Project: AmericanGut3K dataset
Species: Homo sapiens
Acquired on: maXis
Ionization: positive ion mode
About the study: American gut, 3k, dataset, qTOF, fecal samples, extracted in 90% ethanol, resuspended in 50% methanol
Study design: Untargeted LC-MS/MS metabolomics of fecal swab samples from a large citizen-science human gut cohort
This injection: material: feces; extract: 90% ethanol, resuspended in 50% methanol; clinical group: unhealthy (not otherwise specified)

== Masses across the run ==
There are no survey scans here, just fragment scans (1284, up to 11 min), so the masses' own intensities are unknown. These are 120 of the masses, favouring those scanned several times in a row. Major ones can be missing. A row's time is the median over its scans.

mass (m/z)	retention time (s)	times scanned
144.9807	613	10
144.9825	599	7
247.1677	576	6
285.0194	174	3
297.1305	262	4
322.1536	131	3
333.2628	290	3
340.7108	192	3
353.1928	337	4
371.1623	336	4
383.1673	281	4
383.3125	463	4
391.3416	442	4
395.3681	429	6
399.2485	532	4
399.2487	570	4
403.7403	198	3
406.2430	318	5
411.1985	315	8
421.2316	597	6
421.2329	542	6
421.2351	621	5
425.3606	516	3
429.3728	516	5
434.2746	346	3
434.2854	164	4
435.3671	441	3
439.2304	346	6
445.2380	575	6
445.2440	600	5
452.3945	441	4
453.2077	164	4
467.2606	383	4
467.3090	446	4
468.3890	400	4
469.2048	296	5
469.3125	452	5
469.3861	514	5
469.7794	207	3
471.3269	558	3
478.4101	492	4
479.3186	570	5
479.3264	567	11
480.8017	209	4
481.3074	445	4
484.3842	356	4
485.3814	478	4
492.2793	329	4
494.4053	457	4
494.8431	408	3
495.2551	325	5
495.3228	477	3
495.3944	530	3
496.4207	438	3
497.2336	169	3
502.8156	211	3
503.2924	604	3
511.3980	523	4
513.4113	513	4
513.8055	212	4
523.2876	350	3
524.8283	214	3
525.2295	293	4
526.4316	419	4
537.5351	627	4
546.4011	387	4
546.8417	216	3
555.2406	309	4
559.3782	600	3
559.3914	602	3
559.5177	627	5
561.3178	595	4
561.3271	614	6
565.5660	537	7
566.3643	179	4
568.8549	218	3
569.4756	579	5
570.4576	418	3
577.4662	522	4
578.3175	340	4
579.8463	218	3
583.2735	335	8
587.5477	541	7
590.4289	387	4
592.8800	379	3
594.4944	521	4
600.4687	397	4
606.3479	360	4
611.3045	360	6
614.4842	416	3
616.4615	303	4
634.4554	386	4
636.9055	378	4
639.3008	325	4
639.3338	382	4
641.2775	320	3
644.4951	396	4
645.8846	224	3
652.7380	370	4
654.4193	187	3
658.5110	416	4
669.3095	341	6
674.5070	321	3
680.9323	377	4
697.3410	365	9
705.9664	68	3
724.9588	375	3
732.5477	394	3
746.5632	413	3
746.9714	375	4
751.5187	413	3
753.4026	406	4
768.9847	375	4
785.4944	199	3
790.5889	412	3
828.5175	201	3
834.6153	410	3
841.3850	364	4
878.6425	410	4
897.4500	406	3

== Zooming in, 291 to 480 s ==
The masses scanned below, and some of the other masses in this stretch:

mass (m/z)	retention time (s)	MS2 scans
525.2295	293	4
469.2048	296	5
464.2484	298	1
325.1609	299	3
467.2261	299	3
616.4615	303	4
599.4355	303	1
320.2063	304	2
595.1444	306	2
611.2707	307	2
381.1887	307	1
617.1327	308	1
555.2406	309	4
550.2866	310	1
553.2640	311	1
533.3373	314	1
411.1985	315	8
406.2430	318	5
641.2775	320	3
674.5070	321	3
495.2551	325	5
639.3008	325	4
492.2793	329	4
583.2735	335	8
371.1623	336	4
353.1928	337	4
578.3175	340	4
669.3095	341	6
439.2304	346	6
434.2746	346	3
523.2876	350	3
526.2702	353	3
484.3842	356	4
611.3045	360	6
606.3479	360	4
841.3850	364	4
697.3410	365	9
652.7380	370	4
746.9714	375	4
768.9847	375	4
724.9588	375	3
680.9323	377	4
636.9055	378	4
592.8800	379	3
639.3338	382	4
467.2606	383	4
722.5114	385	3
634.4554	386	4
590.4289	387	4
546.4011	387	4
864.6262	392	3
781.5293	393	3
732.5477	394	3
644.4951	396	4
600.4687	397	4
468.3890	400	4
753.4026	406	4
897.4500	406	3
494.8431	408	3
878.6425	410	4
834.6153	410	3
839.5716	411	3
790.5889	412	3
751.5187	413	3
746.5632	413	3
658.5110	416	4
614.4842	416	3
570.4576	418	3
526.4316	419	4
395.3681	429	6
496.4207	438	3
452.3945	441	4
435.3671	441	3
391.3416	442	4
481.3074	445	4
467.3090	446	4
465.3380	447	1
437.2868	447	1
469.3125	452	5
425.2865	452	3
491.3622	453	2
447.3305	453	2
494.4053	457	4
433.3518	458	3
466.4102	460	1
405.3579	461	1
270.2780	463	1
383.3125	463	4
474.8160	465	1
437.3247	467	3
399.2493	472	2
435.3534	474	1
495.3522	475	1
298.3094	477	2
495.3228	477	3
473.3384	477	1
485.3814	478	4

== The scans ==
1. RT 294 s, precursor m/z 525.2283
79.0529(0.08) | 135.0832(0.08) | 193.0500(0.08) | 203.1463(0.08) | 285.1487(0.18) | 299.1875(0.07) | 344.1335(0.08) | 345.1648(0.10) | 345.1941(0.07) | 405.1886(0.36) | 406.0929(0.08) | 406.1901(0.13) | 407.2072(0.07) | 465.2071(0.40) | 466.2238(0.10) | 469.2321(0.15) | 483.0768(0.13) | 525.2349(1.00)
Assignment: Precursor loses C2H4O2 to 465.2071, C6H12O6 to 345.1648. Formula: undetermined. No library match.

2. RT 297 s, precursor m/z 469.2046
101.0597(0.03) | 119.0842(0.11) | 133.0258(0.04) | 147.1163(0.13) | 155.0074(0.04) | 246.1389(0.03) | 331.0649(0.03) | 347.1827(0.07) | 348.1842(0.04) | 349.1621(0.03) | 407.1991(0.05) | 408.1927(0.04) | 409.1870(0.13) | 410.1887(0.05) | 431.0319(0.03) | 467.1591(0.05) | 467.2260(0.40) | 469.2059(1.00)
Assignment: Tentative composition C21H34NaO10+.

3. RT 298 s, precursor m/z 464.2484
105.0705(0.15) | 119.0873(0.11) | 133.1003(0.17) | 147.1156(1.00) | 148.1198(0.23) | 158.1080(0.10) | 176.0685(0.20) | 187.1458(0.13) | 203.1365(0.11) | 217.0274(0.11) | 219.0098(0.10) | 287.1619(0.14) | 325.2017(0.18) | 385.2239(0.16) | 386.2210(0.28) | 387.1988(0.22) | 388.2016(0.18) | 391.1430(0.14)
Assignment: Tentative composition C21H38NO10+. This scan alone may not settle the call. (p = 0.77).
Annotated peaks:
  m/z 387.1988 C19H31O8+
  m/z 325.2017 C18H29O5+
  m/z 287.1619 C18H23O3+
  m/z 147.1156 C11H15+
  m/z 133.1003 C10H13+
  m/z 105.0705 C8H9+

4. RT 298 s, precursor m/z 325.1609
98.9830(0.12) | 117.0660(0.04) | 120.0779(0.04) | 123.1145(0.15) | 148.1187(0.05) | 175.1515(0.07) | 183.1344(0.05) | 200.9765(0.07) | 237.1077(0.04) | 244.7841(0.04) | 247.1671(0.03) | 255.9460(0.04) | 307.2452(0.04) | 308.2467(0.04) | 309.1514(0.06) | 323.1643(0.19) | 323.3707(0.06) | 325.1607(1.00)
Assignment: Tentative composition C15H26NaO6+. This scan alone may not settle the call.

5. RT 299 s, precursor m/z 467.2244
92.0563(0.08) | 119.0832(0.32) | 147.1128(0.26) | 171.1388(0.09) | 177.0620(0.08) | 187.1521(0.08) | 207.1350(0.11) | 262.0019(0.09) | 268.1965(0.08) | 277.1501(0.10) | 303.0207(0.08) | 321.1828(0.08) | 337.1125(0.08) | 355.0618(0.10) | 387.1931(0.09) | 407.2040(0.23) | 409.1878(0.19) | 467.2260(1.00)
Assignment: Tentative composition C22H36NaO9+. This scan alone may not settle the call.

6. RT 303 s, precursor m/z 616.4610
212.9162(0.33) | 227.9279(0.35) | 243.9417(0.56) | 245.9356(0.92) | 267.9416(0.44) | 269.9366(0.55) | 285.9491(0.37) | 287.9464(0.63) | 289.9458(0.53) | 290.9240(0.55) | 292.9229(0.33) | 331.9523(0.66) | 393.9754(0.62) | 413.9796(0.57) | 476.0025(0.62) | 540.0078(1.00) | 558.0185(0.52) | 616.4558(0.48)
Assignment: Tentative composition C30H66NO11+. This scan alone may not settle the call. Some main peaks are unassigned, so the spectrum may be mixed.

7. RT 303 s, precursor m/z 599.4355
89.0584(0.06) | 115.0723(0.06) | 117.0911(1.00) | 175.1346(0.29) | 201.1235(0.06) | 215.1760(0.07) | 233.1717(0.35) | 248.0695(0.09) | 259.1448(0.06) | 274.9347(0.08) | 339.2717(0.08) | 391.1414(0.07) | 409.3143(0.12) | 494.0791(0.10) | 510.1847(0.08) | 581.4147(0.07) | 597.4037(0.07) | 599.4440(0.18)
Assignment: [M+H]+ of C30H62O11; best candidate, uncertain: PPG (10), CC(O)COC(C)COC(C)COC(C)COC(C)COC(C)COC(C)COC(C)COC(C)COC(C)CO. (p = 0.63).
Possible structures for C30H62O11 [M+H]+ (probability):
  0.63 PPG (10), CC(O)COC(C)COC(C)COC(C)COC(C)COC(C)COC(C)COC(C)COC(C)COC(C)CO
  0.17 CC(O)COC(C)COC(C)COC(C)COC(C)COCC(C)OCC(C)OCC(C)OCC(C)OCC(C)O
  0.20 something else
Annotated peaks:
  m/z 409.3143 C21H45O7+
  m/z 117.0911 C6H13O2+

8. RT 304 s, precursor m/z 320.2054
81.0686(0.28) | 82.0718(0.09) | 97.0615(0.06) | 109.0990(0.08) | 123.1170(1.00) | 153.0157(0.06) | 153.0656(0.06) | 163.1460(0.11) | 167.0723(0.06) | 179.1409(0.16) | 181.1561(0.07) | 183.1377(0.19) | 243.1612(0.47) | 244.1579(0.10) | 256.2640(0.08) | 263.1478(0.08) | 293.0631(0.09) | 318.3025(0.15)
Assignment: Tentative composition C15H30NO6+. This scan alone may not settle the call.

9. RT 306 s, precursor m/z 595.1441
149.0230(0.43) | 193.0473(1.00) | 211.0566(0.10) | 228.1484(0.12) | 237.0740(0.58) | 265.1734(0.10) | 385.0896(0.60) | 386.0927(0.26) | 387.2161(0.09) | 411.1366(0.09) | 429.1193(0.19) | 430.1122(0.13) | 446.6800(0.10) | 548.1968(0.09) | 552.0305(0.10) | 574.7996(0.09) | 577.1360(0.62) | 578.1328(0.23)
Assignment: Ion formula C30H27O13+; adduct and structure open. (p = 0.99).
Annotated peaks:
  m/z 577.1360 C30H25O12+
  m/z 429.1193 C22H21O9+
  m/z 385.0896 C20H17O8+
  m/z 237.0740 C12H13O5+
  m/z 149.0230 C8H5O3+

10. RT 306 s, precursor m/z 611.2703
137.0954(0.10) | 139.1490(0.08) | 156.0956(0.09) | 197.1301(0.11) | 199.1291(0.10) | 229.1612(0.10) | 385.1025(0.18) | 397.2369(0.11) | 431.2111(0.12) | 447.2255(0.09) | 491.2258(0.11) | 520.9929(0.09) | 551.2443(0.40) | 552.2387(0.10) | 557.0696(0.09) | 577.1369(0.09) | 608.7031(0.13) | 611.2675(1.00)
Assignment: Tentative composition C30H43O13+.

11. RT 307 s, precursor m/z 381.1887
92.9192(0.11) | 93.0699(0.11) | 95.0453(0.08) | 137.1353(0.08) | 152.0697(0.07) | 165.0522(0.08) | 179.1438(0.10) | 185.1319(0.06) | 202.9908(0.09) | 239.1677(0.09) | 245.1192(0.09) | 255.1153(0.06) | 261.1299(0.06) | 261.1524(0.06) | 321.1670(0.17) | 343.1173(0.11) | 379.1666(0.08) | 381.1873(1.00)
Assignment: Tentative composition C18H30NaO7+. This scan alone may not settle the call.

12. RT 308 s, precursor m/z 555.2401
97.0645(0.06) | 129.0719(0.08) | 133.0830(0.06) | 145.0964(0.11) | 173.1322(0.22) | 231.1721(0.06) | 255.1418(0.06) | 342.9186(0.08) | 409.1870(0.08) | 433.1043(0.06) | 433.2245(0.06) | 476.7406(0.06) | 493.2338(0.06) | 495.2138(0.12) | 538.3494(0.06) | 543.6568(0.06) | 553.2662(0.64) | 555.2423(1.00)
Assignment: Tentative composition C25H40NaO12+. This scan alone may not settle the call.

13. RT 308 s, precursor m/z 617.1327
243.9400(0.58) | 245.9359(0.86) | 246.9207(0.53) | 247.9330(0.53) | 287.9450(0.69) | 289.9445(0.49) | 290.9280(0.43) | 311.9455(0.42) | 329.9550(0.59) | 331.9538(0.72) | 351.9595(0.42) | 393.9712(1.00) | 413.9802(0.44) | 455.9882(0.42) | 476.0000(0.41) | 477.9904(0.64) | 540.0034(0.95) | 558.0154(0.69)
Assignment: Likely inorganic or metal-containing ion. (p = 0.80)

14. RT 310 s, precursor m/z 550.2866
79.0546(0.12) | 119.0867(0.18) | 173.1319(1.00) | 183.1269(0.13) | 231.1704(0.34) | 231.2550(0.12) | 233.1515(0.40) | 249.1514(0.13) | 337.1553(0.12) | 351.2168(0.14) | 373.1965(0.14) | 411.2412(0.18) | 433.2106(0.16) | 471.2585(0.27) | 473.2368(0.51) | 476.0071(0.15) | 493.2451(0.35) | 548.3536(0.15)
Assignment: Tentative composition C25H44NO12+. This scan alone may not settle the call.

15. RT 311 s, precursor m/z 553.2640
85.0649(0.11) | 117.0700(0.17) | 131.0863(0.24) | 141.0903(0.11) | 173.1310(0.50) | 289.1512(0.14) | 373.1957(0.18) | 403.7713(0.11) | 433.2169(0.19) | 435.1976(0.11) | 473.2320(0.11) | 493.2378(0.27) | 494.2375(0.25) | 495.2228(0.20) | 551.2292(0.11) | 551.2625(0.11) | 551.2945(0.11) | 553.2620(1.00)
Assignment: Tentative composition C26H42NaO11+. This scan alone may not settle the call. (p = 0.88).
Annotated peaks:
  m/z 553.2620 precursor
  m/z 493.2378 C24H38NaO9+
  m/z 473.2320 C21H38NaO10+
  m/z 433.2169 C22H34NaO7+
  m/z 373.1957 C20H30NaO5+
  m/z 173.1310 C13H17+
  m/z 141.0903 C8H13O2+
  m/z 131.0863 C10H11+
  m/z 117.0700 C9H9+
  m/z 85.0649 C5H9O+

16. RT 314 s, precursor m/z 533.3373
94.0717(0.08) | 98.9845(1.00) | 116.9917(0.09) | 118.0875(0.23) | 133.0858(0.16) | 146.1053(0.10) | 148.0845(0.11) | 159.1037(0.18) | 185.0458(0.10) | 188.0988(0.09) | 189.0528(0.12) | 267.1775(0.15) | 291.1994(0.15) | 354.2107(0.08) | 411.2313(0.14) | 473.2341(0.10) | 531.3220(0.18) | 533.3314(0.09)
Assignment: Tentative composition C24H55O8P2+. This scan alone may not settle the call.

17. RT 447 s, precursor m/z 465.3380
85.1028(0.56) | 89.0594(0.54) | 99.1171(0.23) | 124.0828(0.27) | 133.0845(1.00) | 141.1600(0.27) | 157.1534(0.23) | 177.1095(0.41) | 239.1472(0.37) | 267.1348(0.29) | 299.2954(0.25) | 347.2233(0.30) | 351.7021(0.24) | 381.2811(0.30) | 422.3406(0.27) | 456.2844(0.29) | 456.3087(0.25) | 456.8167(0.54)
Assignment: Low-mass fragments fit 99.1171 C7H15+, 89.0594 C4H9O2+. Often a marker: 89.0594 (polyethylene glycol unit); isomers are possible. Formula: undetermined. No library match.

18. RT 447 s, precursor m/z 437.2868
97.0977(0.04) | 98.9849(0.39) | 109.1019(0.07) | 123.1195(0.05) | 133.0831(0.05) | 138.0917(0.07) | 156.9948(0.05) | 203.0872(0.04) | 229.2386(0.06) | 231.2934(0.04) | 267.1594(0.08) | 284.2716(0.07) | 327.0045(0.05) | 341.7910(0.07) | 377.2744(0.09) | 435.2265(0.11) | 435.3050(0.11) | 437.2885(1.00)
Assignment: Tentative composition C23H42NaO6+. This scan alone may not settle the call.

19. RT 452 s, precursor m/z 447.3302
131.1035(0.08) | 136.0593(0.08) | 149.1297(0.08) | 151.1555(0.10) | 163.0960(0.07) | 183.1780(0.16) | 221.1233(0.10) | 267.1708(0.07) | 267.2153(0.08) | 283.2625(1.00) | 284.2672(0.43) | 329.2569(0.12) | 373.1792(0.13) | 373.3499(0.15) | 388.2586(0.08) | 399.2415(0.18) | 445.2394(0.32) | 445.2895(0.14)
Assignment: Tentative composition C24H47O7+. This scan alone may not settle the call. Some main peaks are unassigned, so the spectrum may be mixed.

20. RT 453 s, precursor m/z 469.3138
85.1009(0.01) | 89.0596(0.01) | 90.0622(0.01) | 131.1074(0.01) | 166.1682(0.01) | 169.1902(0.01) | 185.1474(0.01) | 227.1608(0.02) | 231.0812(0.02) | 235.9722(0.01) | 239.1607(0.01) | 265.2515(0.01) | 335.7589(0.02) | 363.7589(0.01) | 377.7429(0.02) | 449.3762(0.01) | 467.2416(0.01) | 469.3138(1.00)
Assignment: Tentative composition C26H45O7+. This scan alone may not settle the call.

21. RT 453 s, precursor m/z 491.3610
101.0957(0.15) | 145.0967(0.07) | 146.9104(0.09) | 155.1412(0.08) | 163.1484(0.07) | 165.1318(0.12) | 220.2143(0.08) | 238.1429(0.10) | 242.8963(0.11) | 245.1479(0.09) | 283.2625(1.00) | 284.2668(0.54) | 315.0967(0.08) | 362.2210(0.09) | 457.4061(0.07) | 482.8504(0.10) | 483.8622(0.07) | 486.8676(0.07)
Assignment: Tentatively CCCCCCCCCCCCCCCC(=O)OCCOCCOCCOCCOCC(=O)O or a related isomer (C26H50O8, [M+H]+). This scan alone may not settle the call. (p = 0.57).
Annotated peaks:
  m/z 283.2625 C18H35O2+
  m/z 163.1484 C12H19+
  m/z 101.0957 C6H13O+

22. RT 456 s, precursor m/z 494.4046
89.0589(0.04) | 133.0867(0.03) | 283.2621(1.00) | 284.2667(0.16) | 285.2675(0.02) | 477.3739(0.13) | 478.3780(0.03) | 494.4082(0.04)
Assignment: Ion formula C26H56NO7+; adduct and structure open. Some main peaks are unassigned, so the spectrum may be mixed.

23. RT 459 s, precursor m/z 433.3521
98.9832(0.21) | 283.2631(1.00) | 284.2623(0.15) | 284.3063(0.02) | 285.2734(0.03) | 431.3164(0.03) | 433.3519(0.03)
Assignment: Likely 2-[2-[2-(2-hydroxyethoxy)ethoxy]ethoxy]ethyl hexadecanoate, CCCCCCCCCCCCCCCC(=O)OCCOCCOCCOCCO or a close isomer (C24H48O6, [M+H]+). (p = 0.79). Likely class: Fatty Acyls.
Annotated peaks:
  m/z 433.3519 precursor
  m/z 283.2631 C18H35O2+

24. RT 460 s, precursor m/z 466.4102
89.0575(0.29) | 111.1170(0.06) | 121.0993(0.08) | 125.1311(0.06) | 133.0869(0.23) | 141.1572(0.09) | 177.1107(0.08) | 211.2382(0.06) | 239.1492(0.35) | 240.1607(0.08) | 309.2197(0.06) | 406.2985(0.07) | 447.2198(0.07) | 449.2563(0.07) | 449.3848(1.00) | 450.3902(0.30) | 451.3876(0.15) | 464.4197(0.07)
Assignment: Tentatively CCCCCCCCCCCCCCCOCCOCCOCCOCCOCCO or a related isomer (C25H52O6, [M+NH4]+). This scan alone may not settle the call. (p = 0.52).
Annotated peaks:
  m/z 449.3848 C25H53O6+
  m/z 239.1492 C10H23O6+
  m/z 111.1170 C8H15+

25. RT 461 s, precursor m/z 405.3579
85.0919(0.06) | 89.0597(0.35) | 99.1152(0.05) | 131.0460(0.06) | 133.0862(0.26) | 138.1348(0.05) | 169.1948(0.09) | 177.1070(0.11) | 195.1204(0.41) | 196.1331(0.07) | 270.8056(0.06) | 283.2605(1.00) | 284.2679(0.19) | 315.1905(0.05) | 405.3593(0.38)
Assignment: Tentative composition C23H49O5+. This scan alone may not settle the call. Some main peaks are unassigned, so the spectrum may be mixed.

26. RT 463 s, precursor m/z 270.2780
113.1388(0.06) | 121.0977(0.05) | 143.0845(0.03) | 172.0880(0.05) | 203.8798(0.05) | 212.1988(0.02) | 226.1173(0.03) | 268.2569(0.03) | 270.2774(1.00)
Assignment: Tentative composition C17H36NO+. This scan alone may not settle the call.

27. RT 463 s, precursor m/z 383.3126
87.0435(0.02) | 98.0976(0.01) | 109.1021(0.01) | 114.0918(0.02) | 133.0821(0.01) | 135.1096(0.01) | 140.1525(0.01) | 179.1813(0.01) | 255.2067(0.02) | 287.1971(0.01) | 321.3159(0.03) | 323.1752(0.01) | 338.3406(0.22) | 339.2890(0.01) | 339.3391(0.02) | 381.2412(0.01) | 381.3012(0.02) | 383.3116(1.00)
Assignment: Tentative composition C21H44NaO4+. This ion alone may not settle the call.

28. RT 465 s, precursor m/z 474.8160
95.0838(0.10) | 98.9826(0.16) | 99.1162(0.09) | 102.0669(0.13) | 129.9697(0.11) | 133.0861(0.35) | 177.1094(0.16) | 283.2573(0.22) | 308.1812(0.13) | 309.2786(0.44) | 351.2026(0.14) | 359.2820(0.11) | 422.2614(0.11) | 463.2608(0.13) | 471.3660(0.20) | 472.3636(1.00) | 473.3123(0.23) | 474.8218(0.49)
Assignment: Low-mass fragments fit 133.0861 C6H13O3+, 99.1162 C7H15+. Often a marker: 133.0861 (polyethylene glycol unit); isomers are possible. Formula: undetermined. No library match.

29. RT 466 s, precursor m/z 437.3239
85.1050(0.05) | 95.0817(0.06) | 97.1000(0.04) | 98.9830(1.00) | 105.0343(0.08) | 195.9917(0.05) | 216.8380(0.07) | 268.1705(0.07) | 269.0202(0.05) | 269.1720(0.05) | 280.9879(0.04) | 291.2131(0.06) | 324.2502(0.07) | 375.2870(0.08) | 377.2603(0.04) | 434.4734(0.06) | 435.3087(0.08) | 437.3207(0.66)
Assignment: Tentative composition C24H46NaO5+. This ion alone may not settle the call. (p = 0.69).
Annotated peaks:
  m/z 437.3207 precursor
  m/z 269.1720 C13H26NaO4+
  m/z 105.0343 C7H5O+
  m/z 97.1000 C7H13+

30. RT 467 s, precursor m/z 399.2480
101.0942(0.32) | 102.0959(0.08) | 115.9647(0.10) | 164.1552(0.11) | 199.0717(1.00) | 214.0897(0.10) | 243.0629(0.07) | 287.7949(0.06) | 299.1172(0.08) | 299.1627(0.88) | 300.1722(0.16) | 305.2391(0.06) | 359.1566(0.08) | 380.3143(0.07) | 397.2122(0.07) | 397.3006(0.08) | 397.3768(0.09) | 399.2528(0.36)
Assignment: [M+H]+ of C18H39O7P, probably Tri(butoxyethyl)phosphate, CCCCOCCOP(=O)(OCCOCCCC)OCCOCCCC. This scan alone may not settle the call. (p = 0.82).
Possible structures for C18H39O7P [M+H]+ (probability):
  0.82 Tri(butoxyethyl)phosphate, CCCCOCCOP(=O)(OCCOCCCC)OCCOCCCC
  0.03 tris[2-(2-methylpropoxy)ethyl] phosphate, CC(C)COCCOP(=O)(OCCOCC(C)C)OCCOCC(C)C
  0.15 something else
Annotated peaks:
  m/z 399.2528 precursor
  m/z 299.1627 C12H28O6P+ from *OP(=O)(OCCOCCCC)OCCOCCCC
  m/z 243.0629 C7H16O7P+
  m/z 199.0717 C6H16O5P+
  m/z 115.9647 C3HO3P+•

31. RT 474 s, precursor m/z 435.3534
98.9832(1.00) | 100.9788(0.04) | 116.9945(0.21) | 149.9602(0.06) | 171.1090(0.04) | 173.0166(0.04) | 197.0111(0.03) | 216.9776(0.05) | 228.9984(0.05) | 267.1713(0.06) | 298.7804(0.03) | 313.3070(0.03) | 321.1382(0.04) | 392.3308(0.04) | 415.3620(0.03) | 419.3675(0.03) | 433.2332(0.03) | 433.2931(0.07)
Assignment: Tentatively 2-amino-6-(octadecanoylamino)hexanoic acid, CCCCCCCCCCCCCCCCCC(=O)NCCCCC(N)C(=O)O or a related isomer (C24H48N2O3, [M+Na]+). This scan alone may not settle the call. (p = 0.50)

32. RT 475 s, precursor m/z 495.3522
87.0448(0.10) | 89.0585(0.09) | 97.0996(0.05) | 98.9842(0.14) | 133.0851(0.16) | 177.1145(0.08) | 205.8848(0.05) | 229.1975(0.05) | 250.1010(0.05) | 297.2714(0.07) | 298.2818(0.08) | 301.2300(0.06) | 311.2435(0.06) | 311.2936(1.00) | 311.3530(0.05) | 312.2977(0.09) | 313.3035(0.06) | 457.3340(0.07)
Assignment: Tentative composition C24H52N2O6P+. This scan alone may not settle the call. (p = 0.62).
Annotated peaks:
  m/z 311.2936 C20H39O2+
  m/z 311.2435 C14H36N2O3P+
  m/z 98.9842 H4O4P+
  m/z 87.0448 C4H7O2+

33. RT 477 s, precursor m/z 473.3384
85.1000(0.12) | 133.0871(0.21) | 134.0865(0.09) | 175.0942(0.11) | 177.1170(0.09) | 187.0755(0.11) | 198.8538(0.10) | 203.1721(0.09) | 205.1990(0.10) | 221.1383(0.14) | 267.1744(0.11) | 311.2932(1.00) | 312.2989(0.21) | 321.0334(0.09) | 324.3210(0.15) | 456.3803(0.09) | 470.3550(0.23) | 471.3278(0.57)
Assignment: Tentative composition C28H45N2O4+. This scan alone may not settle the call.

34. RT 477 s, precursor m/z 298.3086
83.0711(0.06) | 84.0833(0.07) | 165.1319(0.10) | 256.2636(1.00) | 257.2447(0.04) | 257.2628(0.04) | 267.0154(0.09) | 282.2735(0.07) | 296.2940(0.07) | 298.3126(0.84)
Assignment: Formula candidates: C19H40NO+, score 0.20. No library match.

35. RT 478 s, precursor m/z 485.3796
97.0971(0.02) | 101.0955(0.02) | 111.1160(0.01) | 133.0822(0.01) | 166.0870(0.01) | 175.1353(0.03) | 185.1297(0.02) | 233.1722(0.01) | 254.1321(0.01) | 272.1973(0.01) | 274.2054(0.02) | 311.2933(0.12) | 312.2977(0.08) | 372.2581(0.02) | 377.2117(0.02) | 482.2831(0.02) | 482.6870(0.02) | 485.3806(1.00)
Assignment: Tentative composition C26H54NaO6+. This ion alone may not settle the call.

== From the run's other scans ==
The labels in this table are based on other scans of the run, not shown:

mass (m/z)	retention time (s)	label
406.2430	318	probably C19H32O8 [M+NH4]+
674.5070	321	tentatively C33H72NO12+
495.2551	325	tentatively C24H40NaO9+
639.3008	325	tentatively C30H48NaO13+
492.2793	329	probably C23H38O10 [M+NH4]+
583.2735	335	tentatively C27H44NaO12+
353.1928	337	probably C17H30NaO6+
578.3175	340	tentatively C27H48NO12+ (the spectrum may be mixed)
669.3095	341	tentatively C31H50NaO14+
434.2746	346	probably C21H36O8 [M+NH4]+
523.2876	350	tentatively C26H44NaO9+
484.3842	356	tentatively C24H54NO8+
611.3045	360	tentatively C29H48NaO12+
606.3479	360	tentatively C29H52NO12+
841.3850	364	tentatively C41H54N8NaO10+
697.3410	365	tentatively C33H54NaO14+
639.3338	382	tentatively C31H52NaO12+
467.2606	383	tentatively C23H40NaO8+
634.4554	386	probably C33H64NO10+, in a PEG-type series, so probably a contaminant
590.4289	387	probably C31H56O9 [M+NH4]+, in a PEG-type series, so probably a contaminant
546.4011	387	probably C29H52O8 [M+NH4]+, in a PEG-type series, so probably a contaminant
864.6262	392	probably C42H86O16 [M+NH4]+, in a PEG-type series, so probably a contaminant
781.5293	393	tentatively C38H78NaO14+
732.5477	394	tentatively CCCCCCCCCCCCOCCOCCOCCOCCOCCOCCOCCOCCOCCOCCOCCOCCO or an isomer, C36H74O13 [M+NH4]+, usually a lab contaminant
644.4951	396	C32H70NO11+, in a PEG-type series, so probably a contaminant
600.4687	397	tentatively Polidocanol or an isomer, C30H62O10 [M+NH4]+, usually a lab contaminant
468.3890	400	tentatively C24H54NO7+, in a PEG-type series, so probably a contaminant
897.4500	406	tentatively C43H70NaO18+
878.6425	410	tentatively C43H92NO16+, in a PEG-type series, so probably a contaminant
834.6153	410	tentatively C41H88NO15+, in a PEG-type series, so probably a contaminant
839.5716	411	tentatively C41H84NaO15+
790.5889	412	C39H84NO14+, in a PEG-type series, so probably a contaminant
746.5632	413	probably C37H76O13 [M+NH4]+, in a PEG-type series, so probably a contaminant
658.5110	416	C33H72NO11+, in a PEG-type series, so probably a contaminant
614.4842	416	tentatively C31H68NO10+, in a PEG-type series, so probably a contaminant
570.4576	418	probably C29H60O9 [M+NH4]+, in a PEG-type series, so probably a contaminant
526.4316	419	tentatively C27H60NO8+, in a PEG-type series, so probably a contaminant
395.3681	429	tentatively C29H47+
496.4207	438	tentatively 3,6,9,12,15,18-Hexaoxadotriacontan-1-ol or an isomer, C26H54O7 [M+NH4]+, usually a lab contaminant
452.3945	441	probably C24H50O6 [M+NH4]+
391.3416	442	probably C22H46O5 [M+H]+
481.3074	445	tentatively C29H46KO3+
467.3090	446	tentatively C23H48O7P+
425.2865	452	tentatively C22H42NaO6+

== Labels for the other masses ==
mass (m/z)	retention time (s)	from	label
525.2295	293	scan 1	unlabelled
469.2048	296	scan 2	tentatively C21H34NaO10+
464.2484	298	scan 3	tentatively C21H38NO10+
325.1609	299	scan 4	tentatively C15H26NaO6+
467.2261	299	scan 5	tentatively C22H36NaO9+
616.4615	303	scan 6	tentatively C30H66NO11+ (the spectrum may be mixed)
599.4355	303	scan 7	tentatively PPG (10), C30H62O11 [M+H]+, usually a lab contaminant
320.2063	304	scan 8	tentatively C15H30NO6+
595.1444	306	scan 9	C30H27O13+
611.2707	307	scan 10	tentatively C30H43O13+
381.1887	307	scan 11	tentatively C18H30NaO7+
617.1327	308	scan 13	probably an inorganic or metal-containing ion
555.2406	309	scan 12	tentatively C25H40NaO12+
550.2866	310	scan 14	tentatively C25H44NO12+
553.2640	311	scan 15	tentatively C26H42NaO11+
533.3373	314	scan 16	tentatively C24H55O8P2+
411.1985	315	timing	probably [M+Na]+ of the molecule that gives 406.2430 (C19H32O8)
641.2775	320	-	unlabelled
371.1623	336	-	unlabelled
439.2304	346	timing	probably [M+Na]+ of the molecule that gives 434.2746 (C21H36O8)
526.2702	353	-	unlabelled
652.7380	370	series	probably a PEG-type polymer or detergent, in a series with steps of C2H4O
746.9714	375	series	probably a PEG-type polymer or detergent, in a series with steps of C2H4O
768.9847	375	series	probably a PEG-type polymer or detergent, in a series with steps of C2H4O
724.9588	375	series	probably a PEG-type polymer or detergent, in a series with steps of C2H4O
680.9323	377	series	probably a PEG-type polymer or detergent, in a series with steps of C2H4O
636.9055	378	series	probably a PEG-type polymer or detergent, in a series with steps of C2H4O
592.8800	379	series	probably a PEG-type polymer or detergent, in a series with steps of C2H4O
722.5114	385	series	probably a PEG-type polymer or detergent, in a series with steps of C2H4O
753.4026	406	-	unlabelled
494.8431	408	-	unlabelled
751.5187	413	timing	probably [M+Na]+ of the molecule that gives 746.5632 (C37H76O13), in a PEG-type series, so probably a contaminant
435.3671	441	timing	probably [M+H]+ of the molecule that gives 452.3945 (C24H50O6)
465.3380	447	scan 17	unlabelled
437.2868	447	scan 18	tentatively C23H42NaO6+
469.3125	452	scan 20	tentatively C26H45O7+
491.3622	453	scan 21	tentatively CCCCCCCCCCCCCCCC(=O)OCCOCCOCCOCCOCC(=O)O or an isomer, C26H50O8 [M+H]+, usually a lab contaminant
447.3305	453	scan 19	tentatively C24H47O7+ (the spectrum may be mixed)
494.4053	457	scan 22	probably C26H56NO7+ (the spectrum may be mixed)
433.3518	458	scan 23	likely 2-[2-[2-(2-hydroxyethoxy)ethoxy]ethoxy]ethyl hexadecanoate or an isomer, C24H48O6 [M+H]+, usually a lab contaminant
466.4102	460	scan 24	tentatively CCCCCCCCCCCCCCCOCCOCCOCCOCCOCCO or an isomer, C25H52O6 [M+NH4]+, usually a lab contaminant
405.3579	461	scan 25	tentatively C23H49O5+ (the spectrum may be mixed)
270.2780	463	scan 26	tentatively C17H36NO+
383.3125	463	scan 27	tentatively C21H44NaO4+
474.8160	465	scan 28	unlabelled
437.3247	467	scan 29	tentatively C24H46NaO5+
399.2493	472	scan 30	likely Tri(butoxyethyl)phosphate, C18H39O7P [M+H]+, usually a lab contaminant
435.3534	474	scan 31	tentatively 2-amino-6-(octadecanoylamino)hexanoic acid or an isomer, C24H48N2O3 [M+Na]+
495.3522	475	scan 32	tentatively C24H52N2O6P+
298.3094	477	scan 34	unlabelled
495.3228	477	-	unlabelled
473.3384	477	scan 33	tentatively C28H45N2O4+
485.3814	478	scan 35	tentatively C26H54NaO6+

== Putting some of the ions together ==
- At 318 s, 2 masses probably come from one molecule, C19H32O8: 406.2430 [M+NH4]+ and 411.1985 [M+Na]+.
- At 346 s, 2 masses probably come from one molecule, C21H36O8: 434.2746 [M+NH4]+ and 439.2304 [M+Na]+.
- At 413 s, 2 masses probably come from one molecule, C37H76O13, in a PEG-type series, so probably a contaminant: 746.5632 [M+NH4]+ and 751.5187 [M+Na]+.
- At 441 s, 2 masses probably come from one molecule, C24H50O6: 452.3945 [M+NH4]+ and 435.3671 [M+H]+.